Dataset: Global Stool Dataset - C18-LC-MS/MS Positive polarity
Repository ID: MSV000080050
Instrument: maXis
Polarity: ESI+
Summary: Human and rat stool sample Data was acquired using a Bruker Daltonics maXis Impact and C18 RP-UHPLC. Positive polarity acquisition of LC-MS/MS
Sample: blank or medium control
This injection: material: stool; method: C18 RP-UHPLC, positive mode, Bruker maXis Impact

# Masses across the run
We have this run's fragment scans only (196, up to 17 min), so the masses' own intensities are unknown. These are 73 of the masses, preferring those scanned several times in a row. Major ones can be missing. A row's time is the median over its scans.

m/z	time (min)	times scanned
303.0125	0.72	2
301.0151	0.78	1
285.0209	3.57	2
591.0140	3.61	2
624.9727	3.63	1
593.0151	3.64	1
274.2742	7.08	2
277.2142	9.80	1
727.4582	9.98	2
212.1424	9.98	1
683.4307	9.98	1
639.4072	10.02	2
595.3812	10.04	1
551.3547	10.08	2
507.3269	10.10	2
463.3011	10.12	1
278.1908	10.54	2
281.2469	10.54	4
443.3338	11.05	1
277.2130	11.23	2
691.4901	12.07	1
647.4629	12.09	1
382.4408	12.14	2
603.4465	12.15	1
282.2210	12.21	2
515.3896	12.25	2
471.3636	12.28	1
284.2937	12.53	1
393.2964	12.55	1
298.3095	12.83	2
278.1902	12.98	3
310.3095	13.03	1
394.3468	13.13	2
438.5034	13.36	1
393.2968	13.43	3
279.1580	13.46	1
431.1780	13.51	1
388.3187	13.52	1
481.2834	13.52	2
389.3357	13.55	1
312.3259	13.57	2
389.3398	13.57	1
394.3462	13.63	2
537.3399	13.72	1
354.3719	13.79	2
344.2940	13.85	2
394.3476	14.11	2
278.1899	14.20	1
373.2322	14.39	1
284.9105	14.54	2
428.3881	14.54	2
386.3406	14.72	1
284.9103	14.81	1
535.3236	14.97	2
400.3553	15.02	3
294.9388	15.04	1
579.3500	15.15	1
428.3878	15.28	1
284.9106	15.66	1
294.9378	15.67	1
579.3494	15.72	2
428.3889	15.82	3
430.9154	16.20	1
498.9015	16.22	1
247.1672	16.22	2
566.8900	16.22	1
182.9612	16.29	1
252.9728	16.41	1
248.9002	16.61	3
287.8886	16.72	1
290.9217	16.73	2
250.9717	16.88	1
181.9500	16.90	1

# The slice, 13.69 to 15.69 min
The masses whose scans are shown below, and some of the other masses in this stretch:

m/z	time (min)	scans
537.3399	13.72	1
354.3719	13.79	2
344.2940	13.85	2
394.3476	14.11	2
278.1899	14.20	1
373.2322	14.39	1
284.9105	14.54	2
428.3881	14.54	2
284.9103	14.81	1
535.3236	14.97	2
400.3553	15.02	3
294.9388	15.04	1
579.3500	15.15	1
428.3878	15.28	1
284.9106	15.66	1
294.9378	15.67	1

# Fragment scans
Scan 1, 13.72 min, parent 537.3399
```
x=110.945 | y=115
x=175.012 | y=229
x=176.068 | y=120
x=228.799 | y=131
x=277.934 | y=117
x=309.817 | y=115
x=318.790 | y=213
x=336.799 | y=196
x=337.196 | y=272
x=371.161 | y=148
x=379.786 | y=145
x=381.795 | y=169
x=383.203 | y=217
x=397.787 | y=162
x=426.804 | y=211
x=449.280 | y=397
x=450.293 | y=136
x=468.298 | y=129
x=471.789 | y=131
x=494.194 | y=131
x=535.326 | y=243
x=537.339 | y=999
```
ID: Tentative composition C28H50NaO8+. Much of the strong signal is not assigned to this ion.

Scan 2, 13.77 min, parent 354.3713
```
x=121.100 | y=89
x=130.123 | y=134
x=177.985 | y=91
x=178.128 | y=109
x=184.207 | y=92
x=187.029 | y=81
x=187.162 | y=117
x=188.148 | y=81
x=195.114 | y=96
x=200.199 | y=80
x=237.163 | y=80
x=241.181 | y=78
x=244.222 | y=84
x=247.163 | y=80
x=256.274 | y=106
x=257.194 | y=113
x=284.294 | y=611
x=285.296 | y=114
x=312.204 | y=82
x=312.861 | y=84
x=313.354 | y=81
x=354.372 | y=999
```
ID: The ion is C23H48NO+. A better scan would help confirm this.

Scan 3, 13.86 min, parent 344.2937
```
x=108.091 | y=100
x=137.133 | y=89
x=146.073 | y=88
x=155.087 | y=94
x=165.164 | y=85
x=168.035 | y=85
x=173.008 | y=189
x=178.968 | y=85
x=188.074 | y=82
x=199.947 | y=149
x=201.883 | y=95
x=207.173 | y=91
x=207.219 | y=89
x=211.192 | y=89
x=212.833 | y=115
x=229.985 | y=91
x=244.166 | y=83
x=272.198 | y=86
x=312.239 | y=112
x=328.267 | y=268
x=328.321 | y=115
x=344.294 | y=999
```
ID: Tentative composition C23H38NO+. A better scan would help confirm this.

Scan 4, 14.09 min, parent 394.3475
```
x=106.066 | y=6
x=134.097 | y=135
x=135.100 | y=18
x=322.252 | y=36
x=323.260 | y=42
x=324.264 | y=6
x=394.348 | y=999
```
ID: [M+H]+ of C28H43N, probably DODPA, CC(C)(C)CC(C)(C)c1ccc(Nc2ccc(C(C)(C)CC(C)(C)C)cc2)cc1. Likely class: Benzene and substituted derivatives.
Annotated peaks: 106.066 C7H8N+ | 134.097 C9H12N+ | 322.252 C23H32N+ (*C(C)(C)c1ccc(Nc2ccc(C(C)(C)CC(C)(C)C)cc2)cc1) | 394.348 precursor
Candidates for C28H43N [M+H]+, with the chance of each: 0.71 DODPA, CC(C)(C)CC(C)(C)c1ccc(Nc2ccc(C(C)(C)CC(C)(C)C)cc2)cc1 | 0.12 CCCCCC(C)(C)c1ccc(Nc2ccc(C(C)(C)CCCCC)cc2)cc1 | 0.04 CCC(C)(C)C(C)(C)c1ccc(Nc2ccc(C(C)(C)C(C)(C)CC)cc2)cc1 | 0.13 none of these

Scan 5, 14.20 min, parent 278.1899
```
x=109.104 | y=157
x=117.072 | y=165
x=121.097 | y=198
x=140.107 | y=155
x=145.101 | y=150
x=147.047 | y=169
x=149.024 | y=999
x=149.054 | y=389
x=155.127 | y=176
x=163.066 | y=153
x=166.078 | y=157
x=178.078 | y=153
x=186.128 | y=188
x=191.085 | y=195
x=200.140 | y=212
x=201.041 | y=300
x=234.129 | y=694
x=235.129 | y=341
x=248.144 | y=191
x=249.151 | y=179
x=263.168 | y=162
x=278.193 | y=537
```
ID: Low-mass fragments fit 145.101 C11H13+.

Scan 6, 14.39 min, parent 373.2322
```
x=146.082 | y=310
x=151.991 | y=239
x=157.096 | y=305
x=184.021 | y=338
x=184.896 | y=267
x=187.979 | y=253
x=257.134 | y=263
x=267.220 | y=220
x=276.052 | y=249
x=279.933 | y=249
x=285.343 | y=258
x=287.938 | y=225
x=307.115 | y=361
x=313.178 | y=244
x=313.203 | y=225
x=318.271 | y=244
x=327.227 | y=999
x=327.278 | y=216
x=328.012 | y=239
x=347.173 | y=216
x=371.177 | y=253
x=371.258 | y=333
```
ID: Neutral losses: CH2O2 to 327.227.

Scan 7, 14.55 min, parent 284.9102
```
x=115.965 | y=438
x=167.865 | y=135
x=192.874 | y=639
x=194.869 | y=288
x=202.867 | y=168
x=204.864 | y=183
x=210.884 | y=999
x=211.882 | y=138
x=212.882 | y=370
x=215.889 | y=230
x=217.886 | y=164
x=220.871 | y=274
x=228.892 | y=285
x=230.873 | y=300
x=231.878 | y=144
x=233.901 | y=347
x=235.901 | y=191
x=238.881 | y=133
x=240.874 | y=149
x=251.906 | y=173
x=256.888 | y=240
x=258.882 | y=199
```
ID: Reads as inorganic or metal-containing ion. A better scan would help confirm this.

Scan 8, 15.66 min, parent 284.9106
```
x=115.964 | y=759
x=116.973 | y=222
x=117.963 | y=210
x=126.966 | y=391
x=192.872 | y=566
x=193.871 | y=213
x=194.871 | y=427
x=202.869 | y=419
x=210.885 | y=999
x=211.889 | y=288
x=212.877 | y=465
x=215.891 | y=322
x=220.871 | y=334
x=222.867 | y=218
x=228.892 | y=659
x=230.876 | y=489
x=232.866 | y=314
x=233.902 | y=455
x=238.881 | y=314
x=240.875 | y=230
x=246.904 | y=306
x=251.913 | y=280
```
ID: Reads as inorganic or metal-containing ion.

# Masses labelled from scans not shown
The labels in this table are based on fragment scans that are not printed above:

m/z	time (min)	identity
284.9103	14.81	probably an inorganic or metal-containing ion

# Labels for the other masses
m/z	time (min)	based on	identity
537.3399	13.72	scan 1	tentatively C28H50NaO8+ (the spectrum may be mixed)
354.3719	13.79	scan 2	probably C23H48NO+
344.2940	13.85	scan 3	tentatively C23H38NO+
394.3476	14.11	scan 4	likely DODPA, C28H43N [M+H]+, usually a lab contaminant
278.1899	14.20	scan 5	unknown
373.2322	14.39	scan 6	unknown
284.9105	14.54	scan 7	probably an inorganic or metal-containing ion
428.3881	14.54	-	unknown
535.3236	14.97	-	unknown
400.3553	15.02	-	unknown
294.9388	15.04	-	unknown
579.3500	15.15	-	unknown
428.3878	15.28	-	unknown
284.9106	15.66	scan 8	probably an inorganic or metal-containing ion
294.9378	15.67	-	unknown